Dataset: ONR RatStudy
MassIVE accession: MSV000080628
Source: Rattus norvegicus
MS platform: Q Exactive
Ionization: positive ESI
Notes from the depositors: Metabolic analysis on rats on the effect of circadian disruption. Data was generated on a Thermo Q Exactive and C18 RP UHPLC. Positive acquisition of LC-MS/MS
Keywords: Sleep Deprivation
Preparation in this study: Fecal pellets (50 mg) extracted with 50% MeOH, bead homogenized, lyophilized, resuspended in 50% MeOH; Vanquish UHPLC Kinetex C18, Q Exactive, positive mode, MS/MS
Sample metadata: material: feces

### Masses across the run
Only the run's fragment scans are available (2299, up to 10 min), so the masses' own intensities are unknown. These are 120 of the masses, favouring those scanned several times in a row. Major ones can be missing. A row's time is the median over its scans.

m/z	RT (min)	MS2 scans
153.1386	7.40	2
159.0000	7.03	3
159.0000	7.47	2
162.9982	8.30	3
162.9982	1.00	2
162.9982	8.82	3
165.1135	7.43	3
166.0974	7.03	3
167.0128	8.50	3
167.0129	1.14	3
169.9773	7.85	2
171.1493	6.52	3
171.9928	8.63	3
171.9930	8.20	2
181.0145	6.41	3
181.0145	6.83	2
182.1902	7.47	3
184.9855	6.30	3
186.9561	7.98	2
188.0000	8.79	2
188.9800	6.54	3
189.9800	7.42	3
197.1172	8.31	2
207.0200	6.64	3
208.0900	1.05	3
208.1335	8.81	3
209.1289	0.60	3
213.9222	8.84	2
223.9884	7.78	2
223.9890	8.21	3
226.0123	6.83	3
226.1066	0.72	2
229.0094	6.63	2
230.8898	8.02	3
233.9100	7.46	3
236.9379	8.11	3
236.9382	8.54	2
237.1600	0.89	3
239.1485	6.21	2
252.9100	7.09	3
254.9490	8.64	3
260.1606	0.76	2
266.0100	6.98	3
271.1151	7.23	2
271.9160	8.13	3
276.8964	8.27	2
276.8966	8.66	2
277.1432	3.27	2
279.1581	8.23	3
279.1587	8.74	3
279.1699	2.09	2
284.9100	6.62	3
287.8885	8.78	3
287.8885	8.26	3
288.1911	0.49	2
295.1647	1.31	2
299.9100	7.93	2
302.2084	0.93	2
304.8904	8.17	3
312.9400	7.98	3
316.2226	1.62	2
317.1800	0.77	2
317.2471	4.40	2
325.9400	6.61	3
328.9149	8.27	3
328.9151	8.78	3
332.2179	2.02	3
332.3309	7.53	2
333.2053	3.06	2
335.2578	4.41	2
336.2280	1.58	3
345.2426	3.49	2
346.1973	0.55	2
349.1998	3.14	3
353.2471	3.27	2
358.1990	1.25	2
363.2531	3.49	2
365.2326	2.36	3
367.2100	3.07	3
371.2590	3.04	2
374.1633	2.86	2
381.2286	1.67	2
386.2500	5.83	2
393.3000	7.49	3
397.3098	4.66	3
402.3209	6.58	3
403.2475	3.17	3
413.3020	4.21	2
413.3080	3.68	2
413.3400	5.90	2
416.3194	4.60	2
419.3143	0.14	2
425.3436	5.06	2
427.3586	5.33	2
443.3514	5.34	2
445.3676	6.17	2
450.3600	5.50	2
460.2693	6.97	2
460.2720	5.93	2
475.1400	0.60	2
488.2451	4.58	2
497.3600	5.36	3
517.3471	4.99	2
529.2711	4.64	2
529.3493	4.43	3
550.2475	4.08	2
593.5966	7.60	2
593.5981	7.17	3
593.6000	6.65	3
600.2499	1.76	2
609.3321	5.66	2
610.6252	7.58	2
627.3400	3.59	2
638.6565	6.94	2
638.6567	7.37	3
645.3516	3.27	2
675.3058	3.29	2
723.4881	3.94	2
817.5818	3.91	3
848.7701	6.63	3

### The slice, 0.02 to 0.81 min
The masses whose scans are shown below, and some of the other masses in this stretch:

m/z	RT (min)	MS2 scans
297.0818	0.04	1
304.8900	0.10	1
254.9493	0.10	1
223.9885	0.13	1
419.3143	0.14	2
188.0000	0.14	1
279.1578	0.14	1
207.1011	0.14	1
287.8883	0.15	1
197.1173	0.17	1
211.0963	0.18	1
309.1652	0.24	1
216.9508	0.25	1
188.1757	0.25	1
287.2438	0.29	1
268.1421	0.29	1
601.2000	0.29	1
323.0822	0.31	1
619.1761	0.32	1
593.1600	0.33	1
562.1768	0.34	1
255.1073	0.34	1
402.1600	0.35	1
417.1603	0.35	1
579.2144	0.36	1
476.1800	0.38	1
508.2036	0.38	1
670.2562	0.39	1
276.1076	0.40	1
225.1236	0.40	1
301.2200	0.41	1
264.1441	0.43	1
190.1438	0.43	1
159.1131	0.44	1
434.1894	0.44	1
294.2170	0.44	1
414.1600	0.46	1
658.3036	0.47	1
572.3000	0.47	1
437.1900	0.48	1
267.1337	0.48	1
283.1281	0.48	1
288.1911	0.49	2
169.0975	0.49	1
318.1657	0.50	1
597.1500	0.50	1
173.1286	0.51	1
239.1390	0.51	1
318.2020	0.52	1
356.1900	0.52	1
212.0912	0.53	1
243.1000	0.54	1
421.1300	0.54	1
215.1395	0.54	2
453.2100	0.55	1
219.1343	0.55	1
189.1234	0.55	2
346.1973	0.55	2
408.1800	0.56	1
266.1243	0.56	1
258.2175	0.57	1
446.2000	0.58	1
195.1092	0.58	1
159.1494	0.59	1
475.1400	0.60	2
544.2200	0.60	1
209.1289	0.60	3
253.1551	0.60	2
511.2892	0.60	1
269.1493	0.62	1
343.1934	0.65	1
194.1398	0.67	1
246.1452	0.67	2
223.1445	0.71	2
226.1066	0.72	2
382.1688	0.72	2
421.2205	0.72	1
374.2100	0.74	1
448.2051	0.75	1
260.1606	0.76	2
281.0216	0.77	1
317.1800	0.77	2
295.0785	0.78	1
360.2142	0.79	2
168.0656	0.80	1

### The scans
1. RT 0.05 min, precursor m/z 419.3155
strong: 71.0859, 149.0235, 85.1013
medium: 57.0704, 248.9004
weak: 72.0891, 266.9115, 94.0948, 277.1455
Ion C26H43O4+, likely [M+H]+ of C26H42O4; structure open. Confidence 0.98. Class: Benzene and substituted derivatives.
Peaks:
  m/z 149.0235 C8H5O3+
  m/z 85.1013 C6H13+
  m/z 71.0859 C5H11+
  m/z 57.0704 C4H9+

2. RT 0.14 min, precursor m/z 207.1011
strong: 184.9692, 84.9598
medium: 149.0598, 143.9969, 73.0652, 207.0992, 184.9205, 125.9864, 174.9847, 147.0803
Ion C12H15O3+, likely [M+H]+ of C12H14O3; structure open. Some main peaks are unassigned, so the spectrum may be mixed.

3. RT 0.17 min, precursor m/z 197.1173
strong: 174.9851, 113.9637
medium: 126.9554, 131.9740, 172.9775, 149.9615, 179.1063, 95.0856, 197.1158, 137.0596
Ion C11H17O3+, likely [M+H]+ of C11H16O3; structure open. Some main peaks are unassigned, so the spectrum may be mixed.

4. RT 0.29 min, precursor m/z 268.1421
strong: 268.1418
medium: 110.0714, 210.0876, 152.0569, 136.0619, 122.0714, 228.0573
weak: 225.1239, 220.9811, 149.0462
Not annotated.

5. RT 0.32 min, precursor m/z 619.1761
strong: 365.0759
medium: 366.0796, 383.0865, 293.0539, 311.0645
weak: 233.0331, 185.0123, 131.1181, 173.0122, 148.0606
Tentative formulas, best first: C20H37N4O14P2+, score 0.11.

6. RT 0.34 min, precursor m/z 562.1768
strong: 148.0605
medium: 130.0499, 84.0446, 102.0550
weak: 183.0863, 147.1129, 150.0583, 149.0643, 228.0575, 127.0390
Low-mass fragments fit 147.1129 C6H15N2O2+, 130.0499 C5H8NO3+, 102.0550 C4H8NO2+, 84.0446 C4H6NO+. Commonly read as 84.0446 (glutamate or glutamine fragment), though other structures fit.

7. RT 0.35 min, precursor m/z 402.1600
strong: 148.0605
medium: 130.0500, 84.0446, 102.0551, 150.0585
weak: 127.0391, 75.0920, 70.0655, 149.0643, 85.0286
Low-mass fragments fit 130.0500 C5H8NO3+, 102.0551 C4H8NO2+, 85.0286 C4H5O2+, 84.0446 C4H6NO+, 75.0920 C3H11N2+, 70.0655 C4H8N+.

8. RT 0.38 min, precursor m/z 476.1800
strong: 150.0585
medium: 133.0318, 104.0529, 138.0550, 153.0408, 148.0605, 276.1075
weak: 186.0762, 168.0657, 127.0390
No confident match or formula.

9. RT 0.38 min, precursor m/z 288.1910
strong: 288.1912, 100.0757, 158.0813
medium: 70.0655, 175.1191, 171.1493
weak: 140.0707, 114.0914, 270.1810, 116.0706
Tentatively N1-acetyl,N8-succinylspermidine, CC(=O)NCCCNCCCCNC(=O)CCC(=O)O (C13H25N3O4, [M+H]+). Confidence 0.61.
Peaks:
  m/z 288.1912 C13H26N3O4+ precursor
  m/z 270.1810 C13H24N3O3+ loss of H2O
  m/z 171.1493 C9H19N2O+
  m/z 158.0813 C7H12NO3+
  m/z 140.0707 C7H10NO2+
  m/z 116.0706 C5H10NO2+
  m/z 114.0914 C6H12NO+
  m/z 100.0757 C5H10NO+
  m/z 70.0655 C4H8N+
Structure candidates for C13H25N3O4 [M+H]+, most likely first:
  N1-acetyl,N8-succinylspermidine, CC(=O)NCCCNCCCCNC(=O)CCC(=O)O (61%)
  not listed (39%)

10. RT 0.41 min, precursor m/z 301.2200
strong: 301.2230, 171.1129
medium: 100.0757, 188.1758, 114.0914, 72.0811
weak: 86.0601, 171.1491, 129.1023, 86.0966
Low-mass fragments fit 86.0966 C5H12N+, 86.0601 C4H8NO+, 72.0811 C4H10N+.

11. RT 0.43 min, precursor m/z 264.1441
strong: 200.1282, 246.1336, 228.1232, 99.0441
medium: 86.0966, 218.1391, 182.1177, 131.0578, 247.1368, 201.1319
Ion C11H22NO6+, likely [M+H]+ of C11H21NO6; structure open. Confidence 0.96. Class: Carboxylic acids and derivatives.
Peaks:
  m/z 246.1336 C11H20NO5+ loss of H2O
  m/z 228.1232 C11H18NO4+ loss of 2 H2O
  m/z 218.1391 C10H20NO4+ loss of CH2O2
  m/z 200.1282 C10H18NO3+ loss of CH2O2 + H2O
  m/z 182.1177 C10H16NO2+
  m/z 99.0441 C5H7O2+
  m/z 86.0966 C5H12N+
Structure candidates for C11H21NO6 [M+H]+, most likely first:
  CC(C)CC(NCC(=O)C(O)C(O)CO)C(=O)O (19%)
  CC(C)CC(NCC1(O)OCC(O)C1O)C(=O)O (in silico) (6%)
  not listed (75%)

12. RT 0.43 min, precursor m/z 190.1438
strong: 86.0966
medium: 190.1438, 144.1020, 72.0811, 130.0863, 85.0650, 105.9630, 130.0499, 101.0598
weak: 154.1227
Ion C9H20NO3+, likely [M+H]+ of C9H19NO3; structure open. Confidence 0.96.
Peaks:
  m/z 190.1438 C9H20NO3+ precursor
  m/z 154.1227 C9H16NO+ loss of 2 H2O
  m/z 144.1020 C7H14NO2+ loss of C2H6O
  m/z 130.0863 C6H12NO2+ loss of C3H8O
  m/z 101.0598 C5H9O2+ loss of C4H11NO
  m/z 86.0966 C5H12N+
  m/z 85.0650 C5H9O+
  m/z 72.0811 C4H10N+
Structure candidates for C9H19NO3 [M+H]+, most likely first:
  CC(C)CC(NC(C)CO)C(=O)O (14%)
  not listed (86%)

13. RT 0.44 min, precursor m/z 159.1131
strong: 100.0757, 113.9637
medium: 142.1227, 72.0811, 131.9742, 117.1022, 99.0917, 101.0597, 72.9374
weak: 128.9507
Ion C7H15N2O2+, likely [M+H]+ of C7H14N2O2; structure open. Confidence 0.79.
Peaks:
  m/z 117.1022 C5H13N2O+ loss of C2H2O
  m/z 101.0597 C5H9O2+ loss of C2H6N2
  m/z 100.0757 C5H10NO+ loss of C2H5NO
  m/z 99.0917 C5H11N2+ loss of C2H4O2
  m/z 72.0811 C4H10N+ loss of C3H5NO2

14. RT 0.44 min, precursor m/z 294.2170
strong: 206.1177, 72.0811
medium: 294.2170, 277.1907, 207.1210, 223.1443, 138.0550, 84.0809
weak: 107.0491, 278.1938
Level 3: related to the [M+H]+ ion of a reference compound, NCCCCNCCCNC(=O)C=Cc1ccccc1, with +H2O (+18.0106 Da). Ion formula C16H28N3O2+. Likely change: water added: a hydrated form, or a less dehydrated ion of the same compound. The formula is firmer than the structure.
Peaks:
  m/z 294.2170 C16H28N3O2+ precursor
  m/z 277.1907 C16H25N2O2+ loss of NH3
  m/z 223.1443 C12H19N2O2+ loss of C4H9N
  m/z 206.1177 C12H16NO2+ loss of C4H12N2
  m/z 72.0811 C4H10N+

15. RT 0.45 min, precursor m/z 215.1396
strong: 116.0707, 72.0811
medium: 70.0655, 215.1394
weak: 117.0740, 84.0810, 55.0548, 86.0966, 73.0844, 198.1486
[M+H]+, C10H18N2O3, CC(C)C(N)C(=O)N1CCCC1C(=O)O, Valylproline [level 2].
Peaks:
  m/z 215.1394 C10H19N2O3+ precursor
  m/z 116.0707 C5H10NO2+ (*N1CCCC1C(=O)O)
  m/z 86.0966 C5H12N+
  m/z 84.0810 C5H10N+
  m/z 72.0811 C4H10N+ valine immonium
  m/z 70.0655 C4H8N+ pyrrolinium (proline/pyrrolidine immonium)
  m/z 55.0548 C4H7+

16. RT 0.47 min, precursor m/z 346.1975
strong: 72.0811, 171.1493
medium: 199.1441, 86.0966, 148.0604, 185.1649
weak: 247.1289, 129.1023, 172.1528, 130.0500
Tentatively Val-Val-Glu, CC(C)C(N)C(=O)NC(C(=O)NC(CCC(=O)O)C(=O)O)C(C)C or a related isomer (C15H27N3O6, [M+H]+). Confidence 0.51.
Peaks:
  m/z 247.1289 C10H19N2O5+ loss of C5H9NO
  m/z 199.1441 C10H19N2O2+
  m/z 185.1649 C10H21N2O+
  m/z 171.1493 C9H19N2O+
  m/z 148.0604 C5H10NO4+
  m/z 130.0500 C5H8NO3+
  m/z 129.1023 C6H13N2O+
  m/z 86.0966 C5H12N+
  m/z 72.0811 C4H10N+
Structure candidates for C15H27N3O6 [M+H]+, most likely first:
  Val-Val-Glu, CC(C)C(N)C(=O)NC(C(=O)NC(CCC(=O)O)C(=O)O)C(C)C (42%)
  Val-Glu-Val, CC(C)C(N)C(=O)NC(CCC(=O)O)C(=O)NC(C(=O)O)C(C)C (3%)
  not listed (55%)

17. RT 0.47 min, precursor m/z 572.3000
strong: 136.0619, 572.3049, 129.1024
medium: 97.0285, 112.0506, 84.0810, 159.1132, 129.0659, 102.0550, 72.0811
Low-mass fragments fit 129.0659 C5H9N2O2+, 102.0550 C4H8NO2+, 84.0810 C5H10N+, 72.0811 C4H10N+. Commonly read as 84.0810 (lysine or pipecolate immonium), though other structures fit.

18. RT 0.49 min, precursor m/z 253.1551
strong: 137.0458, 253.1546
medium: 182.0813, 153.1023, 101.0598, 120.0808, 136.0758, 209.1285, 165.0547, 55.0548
Composition C13H21N2O3+; not identified further. This scan alone may not settle the call. Confidence 0.91.
Peaks:
  m/z 253.1546 C13H21N2O3+ precursor
  m/z 209.1285 C11H17N2O2+ loss of C2H4O
  m/z 182.0813 C9H12NO3+ loss of C4H9N
  m/z 165.0547 C9H9O3+ loss of C4H12N2
  m/z 153.1023 C8H13N2O+
  m/z 136.0758 C8H10NO+
  m/z 120.0808 C8H10N+
  m/z 101.0598 C5H9O2+
  m/z 55.0548 C4H7+

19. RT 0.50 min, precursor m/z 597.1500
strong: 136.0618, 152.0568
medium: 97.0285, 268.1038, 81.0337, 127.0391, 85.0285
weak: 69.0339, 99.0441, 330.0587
Low-mass fragments fit 85.0285 C4H5O2+, 81.0337 C5H5O+, 69.0339 C4H5O+.

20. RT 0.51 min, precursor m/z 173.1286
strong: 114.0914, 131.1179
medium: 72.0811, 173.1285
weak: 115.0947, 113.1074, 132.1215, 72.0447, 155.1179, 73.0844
C8H16N2O2, seen as [M+H]+. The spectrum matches N-(4-acetamidobutyl)acetamide, CC(=O)NCCCCNC(C)=O (MSI level 2).
Peaks:
  m/z 173.1285 C8H17N2O2+ precursor
  m/z 155.1179 C8H15N2O+ loss of H2O
  m/z 131.1179 C6H15N2O+ loss of C2H2O
  m/z 114.0914 C6H12NO+ (*CCCCNC(C)=O)
  m/z 113.1074 C6H13N2+ loss of C2H4O2
  m/z 72.0811 C4H10N+
  m/z 72.0447 C3H6NO+

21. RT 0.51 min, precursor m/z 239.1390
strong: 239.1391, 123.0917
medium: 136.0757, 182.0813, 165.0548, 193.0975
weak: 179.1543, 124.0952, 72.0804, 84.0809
Composition C12H19N2O3+; not identified further. Confidence 0.94.
Peaks:
  m/z 239.1391 C12H19N2O3+ precursor
  m/z 193.0975 C10H13N2O2+ loss of C2H6O
  m/z 182.0813 C9H12NO3+ loss of C3H7N
  m/z 165.0548 C9H9O3+ loss of C3H10N2
  m/z 136.0757 C8H10NO+
  m/z 123.0917 C7H11N2+
  m/z 84.0809 C5H10N+
  m/z 72.0804 C4H10N+

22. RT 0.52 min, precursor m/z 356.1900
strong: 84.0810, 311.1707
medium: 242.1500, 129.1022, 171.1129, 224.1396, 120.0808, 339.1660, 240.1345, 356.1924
Low-mass fragments fit 120.0808 C8H10N+, 84.0810 C5H10N+. Commonly read as 120.0808 (phenylalanine immonium), 84.0810 (lysine or pipecolate immonium), though other structures fit. Tentative formulas, best first: C14H30NO9+, score 0.22.

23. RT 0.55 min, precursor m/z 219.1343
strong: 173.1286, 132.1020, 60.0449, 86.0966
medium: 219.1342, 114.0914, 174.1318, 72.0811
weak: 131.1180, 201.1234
Neutral formula C9H18N2O4 ([M+H]+); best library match Serylleucine, SMILES OC(=O)C(CC(C)C)NC(=O)C(N)CO. Alternative with the same formula: Ser-Ile (CCC(C)C(NC(=O)C(N)CO)C(=O)O). Belongs to Organic acids and derivatives / Carboxylic acids and derivatives.
Peaks:
  m/z 219.1342 C9H19N2O4+ precursor
  m/z 201.1234 C9H17N2O3+ loss of H2O
  m/z 173.1286 C8H17N2O2+ loss of CH2O2
  m/z 132.1020 C6H14NO2+ loss of C3H5NO2
  m/z 86.0966 C5H12N+
  m/z 72.0811 C4H10N+
  m/z 60.0449 C2H6NO+

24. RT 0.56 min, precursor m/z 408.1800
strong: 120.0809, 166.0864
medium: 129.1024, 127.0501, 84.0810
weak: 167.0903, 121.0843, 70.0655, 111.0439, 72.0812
Ion C19H26N3O7+, likely [M+H]+ of C19H25N3O7; structure open. Confidence 0.75.
Peaks:
  m/z 166.0864 C9H12NO2+
  m/z 129.1024 C6H13N2O+
  m/z 127.0501 C5H7N2O2+
  m/z 120.0809 C8H10N+
  m/z 111.0439 C6H7O2+
  m/z 84.0810 C5H10N+
  m/z 72.0812 C4H10N+
  m/z 70.0655 C4H8N+

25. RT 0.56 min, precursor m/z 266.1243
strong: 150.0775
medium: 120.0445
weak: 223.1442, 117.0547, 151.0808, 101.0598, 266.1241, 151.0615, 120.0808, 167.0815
Ion C11H16N5O3+, likely [M+H]+ of C11H15N5O3; structure open. Confidence 0.95.
Peaks:
  m/z 266.1241 C11H16N5O3+ precursor
  m/z 151.0615 C6H7N4O+
  m/z 150.0775 C6H8N5+
  m/z 120.0445 C7H6NO+
  m/z 117.0547 C5H9O3+
  m/z 101.0598 C5H9O2+
Structure candidates for C11H15N5O3 [M+H]+, most likely first:
  N6-Methyl-deoxyadenosine, CNc1ncnc2c1ncn2C1CC(O)C(CO)O1 (14%)
  not listed (86%)

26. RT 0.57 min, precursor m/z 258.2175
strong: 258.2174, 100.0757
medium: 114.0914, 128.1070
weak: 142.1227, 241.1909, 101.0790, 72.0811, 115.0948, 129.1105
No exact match. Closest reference: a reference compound, CCCC(=O)NCCCCNCCCN ([M+H]+ 216.2070), shifted by +42.0106 (+C2H2O). Likely C13H27N3O2, observed as [M+H]+. The scaffold is a hypothesis.
Peaks:
  m/z 258.2174 C13H28N3O2+ precursor
  m/z 241.1909 C13H25N2O2+ loss of NH3
  m/z 142.1227 C8H16NO+
  m/z 128.1070 C7H14NO+
  m/z 114.0914 C6H12NO+
  m/z 100.0757 C5H10NO+
  m/z 72.0811 C4H10N+

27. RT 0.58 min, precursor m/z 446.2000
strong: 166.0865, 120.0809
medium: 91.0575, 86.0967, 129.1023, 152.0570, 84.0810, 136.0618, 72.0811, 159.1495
Low-mass fragments fit 159.1495 C8H19N2O+, 120.0809 C8H10N+, 86.0967 C5H12N+, 84.0810 C5H10N+, 72.0811 C4H10N+. Commonly read as 120.0809 (phenylalanine immonium), though other structures fit.

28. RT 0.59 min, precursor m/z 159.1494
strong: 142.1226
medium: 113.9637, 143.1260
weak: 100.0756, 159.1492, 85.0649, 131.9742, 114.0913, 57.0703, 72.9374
Composition C8H19N2O+; not identified further. Confidence 1.00.
Peaks:
  m/z 159.1492 C8H19N2O+ precursor
  m/z 142.1226 C8H16NO+ loss of NH3
  m/z 100.0756 C5H10NO+ loss of C3H9N

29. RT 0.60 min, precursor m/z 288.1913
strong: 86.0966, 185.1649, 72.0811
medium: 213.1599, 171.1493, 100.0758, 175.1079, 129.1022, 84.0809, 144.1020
Tentatively Ile-Val-Gly, CCC(C)C(N)C(=O)NC(C(=O)NCC(=O)O)C(C)C or a related isomer (C13H25N3O4, [M+H]+). Confidence 0.50.
Peaks:
  m/z 213.1599 C11H21N2O2+ loss of C2H5NO2
  m/z 185.1649 C10H21N2O+
  m/z 175.1079 C7H15N2O3+
  m/z 171.1493 C9H19N2O+
  m/z 144.1020 C7H14NO2+
  m/z 129.1022 C6H13N2O+
  m/z 100.0758 C5H10NO+
  m/z 86.0966 C5H12N+
  m/z 84.0809 C5H10N+
  m/z 72.0811 C4H10N+
Structure candidates for C13H25N3O4 [M+H]+, most likely first:
  Ile-Val-Gly, CCC(C)C(N)C(=O)NC(C(=O)NCC(=O)O)C(C)C (43%)
  Val-Ile-Gly, CCC(C)C(NC(=O)C(N)C(C)C)C(=O)NCC(=O)O (4%)
  not listed (53%)

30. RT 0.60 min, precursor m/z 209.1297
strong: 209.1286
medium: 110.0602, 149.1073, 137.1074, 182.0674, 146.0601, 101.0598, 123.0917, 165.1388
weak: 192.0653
Tentative composition C11H17N2O2+. Confidence 0.78.
Peaks:
  m/z 209.1286 C11H17N2O2+ precursor
  m/z 165.1388 C10H17N2+ loss of CO2
  m/z 149.1073 C9H13N2+ loss of C2H4O2
  m/z 146.0601 C9H8NO+
  m/z 137.1074 C8H13N2+ loss of C3H4O2
  m/z 123.0917 C7H11N2+ loss of C4H6O2
  m/z 110.0602 C6H8NO+ loss of C5H9NO
  m/z 101.0598 C5H9O2+

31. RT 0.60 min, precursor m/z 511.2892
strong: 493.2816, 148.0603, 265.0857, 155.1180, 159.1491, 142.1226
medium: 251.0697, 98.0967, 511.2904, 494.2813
Low-mass fragments fit 98.0967 C6H12N+. Tentative formulas, best first: C26H40N4NaO5+, score 0.09.

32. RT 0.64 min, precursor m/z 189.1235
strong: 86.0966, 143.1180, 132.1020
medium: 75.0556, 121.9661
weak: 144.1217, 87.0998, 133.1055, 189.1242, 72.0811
Composition C8H17N2O3+; not identified further. Confidence 1.00.
Peaks:
  m/z 189.1242 C8H17N2O3+ precursor
  m/z 143.1180 C7H15N2O+ loss of CH2O2
  m/z 132.1020 C6H14NO2+ loss of C2H3NO
  m/z 86.0966 C5H12N+
  m/z 75.0556 C2H7N2O+

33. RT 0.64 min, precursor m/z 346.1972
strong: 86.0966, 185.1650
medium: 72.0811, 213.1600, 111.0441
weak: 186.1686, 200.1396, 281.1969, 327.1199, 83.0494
Ion C15H28N3O6+, likely [M+H]+ of C15H27N3O6; structure open. Confidence 0.96. Class: Polypeptides.
Peaks:
  m/z 213.1600 C11H21N2O2+
  m/z 200.1396 C9H18N3O2+
  m/z 185.1650 C10H21N2O+
  m/z 111.0441 C6H7O2+
  m/z 86.0966 C5H12N+
  m/z 83.0494 C5H7O+
  m/z 72.0811 C4H10N+
Structure candidates for C15H27N3O6 [M+H]+, most likely first:
  Val-Leu-Asp, CC(C)CC(NC(=O)C(N)C(C)C)C(=O)NC(CC(=O)O)C(=O)O (11%)
  Val-Ile-Asp, CCC(C)C(NC(=O)C(N)C(C)C)C(=O)NC(CC(=O)O)C(=O)O (5%)
  Leu-Val-Asp, CC(C)CC(N)C(=O)NC(C(=O)NC(CC(=O)O)C(=O)O)C(C)C (3%)
  not listed (81%)

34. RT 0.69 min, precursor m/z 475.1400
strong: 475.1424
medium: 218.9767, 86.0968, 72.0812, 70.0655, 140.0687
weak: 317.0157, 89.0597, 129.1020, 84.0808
Low-mass fragments fit 89.0597 C4H9O2+, 86.0968 C5H12N+, 84.0808 C5H10N+, 72.0812 C4H10N+, 70.0655 C4H8N+. Commonly read as 89.0597 (polyethylene glycol unit), 86.0968 (leucine or isoleucine immonium), 84.0808 (lysine or pipecolate immonium), though other structures fit.

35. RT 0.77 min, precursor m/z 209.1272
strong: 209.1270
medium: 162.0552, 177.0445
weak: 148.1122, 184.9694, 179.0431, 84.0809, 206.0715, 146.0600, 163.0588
Tentative composition C11H17N2O2+. This scan alone may not settle the call.

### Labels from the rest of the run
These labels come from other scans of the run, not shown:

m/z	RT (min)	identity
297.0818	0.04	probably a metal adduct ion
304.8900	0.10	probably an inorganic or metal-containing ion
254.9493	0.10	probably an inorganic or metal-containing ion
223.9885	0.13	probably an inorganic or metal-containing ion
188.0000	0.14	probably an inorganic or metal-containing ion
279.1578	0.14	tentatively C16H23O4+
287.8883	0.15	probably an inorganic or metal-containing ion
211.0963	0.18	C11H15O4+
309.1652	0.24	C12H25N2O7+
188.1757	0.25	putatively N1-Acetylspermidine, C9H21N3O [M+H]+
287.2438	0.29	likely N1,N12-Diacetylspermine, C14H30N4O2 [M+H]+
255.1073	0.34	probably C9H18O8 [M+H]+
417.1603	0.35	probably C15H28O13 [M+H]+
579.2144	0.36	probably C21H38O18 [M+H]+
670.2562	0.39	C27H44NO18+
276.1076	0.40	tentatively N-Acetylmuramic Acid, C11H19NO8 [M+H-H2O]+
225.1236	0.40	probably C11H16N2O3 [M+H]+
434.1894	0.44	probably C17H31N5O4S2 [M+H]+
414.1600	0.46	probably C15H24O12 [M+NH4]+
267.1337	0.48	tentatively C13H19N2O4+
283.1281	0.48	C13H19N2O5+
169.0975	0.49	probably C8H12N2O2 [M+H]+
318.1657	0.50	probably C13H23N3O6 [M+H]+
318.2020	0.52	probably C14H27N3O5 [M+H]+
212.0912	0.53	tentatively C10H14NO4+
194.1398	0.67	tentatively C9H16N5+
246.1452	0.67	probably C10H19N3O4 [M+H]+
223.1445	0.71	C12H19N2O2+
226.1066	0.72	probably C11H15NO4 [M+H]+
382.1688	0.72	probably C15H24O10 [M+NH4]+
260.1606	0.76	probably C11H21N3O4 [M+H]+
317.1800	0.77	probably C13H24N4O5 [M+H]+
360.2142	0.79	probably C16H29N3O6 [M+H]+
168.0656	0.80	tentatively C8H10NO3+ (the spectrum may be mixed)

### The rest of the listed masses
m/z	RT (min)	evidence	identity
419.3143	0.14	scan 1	probably C26H42O4 [M+H]+
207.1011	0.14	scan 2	probably C12H14O3 [M+H]+ (the spectrum may be mixed)
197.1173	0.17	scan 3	probably C11H16O3 [M+H]+ (the spectrum may be mixed)
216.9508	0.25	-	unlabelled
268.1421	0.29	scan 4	unlabelled
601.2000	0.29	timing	probably [M+Na]+ of the molecule that gives 579.2144 (C21H38O18)
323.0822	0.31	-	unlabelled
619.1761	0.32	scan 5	unlabelled
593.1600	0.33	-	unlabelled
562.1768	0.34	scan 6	unlabelled
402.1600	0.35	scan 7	unlabelled
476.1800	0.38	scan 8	unlabelled
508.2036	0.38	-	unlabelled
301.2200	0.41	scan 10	unlabelled
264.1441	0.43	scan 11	probably C11H21NO6 [M+H]+
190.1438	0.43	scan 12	probably C9H19NO3 [M+H]+
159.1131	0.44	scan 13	probably C7H14N2O2 [M+H]+
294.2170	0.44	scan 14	C16H28N3O2+
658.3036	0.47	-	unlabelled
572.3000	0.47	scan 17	unlabelled
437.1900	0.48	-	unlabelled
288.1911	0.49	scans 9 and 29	tentatively N1-acetyl,N8-succinylspermidine, C13H25N3O4 [M+H]+
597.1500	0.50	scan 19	unlabelled
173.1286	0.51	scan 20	putatively N-(4-acetamidobutyl)acetamide, C8H16N2O2 [M+H]+
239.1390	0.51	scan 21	C12H19N2O3+
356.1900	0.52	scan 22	unlabelled
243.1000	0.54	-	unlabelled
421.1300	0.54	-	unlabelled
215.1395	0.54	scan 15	putatively Valylproline, C10H18N2O3 [M+H]+
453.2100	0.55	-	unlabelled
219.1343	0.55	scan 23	putatively Serylleucine or an isomer, C9H18N2O4 [M+H]+
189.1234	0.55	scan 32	C8H17N2O3+
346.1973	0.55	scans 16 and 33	tentatively Val-Val-Glu or an isomer, C15H27N3O6 [M+H]+
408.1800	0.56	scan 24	probably C19H25N3O7 [M+H]+
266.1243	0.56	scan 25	probably C11H15N5O3 [M+H]+
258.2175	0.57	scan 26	probably C13H27N3O2 [M+H]+
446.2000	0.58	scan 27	unlabelled
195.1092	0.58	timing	probably [M+Na]+ of the molecule that gives 173.1286 (putatively N-(4-acetamidobutyl)acetamide)
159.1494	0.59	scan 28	C8H19N2O+
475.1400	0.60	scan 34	unlabelled
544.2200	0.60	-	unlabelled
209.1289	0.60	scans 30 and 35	tentatively C11H17N2O2+
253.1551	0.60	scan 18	probably C13H21N2O3+
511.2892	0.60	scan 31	unlabelled
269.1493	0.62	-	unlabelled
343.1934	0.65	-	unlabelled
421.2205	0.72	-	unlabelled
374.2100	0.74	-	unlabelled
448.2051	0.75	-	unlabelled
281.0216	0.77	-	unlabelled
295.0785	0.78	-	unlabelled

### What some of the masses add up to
- At 0.36 min, 2 masses probably come from one molecule, C21H38O18: 579.2144 [M+H]+ and 601.2000 [M+Na]+.
- At 0.51 min, 2 masses probably come from one molecule, putatively N-(4-acetamidobutyl)acetamide (C8H16N2O2): 173.1286 [M+H]+ and 195.1092 [M+Na]+.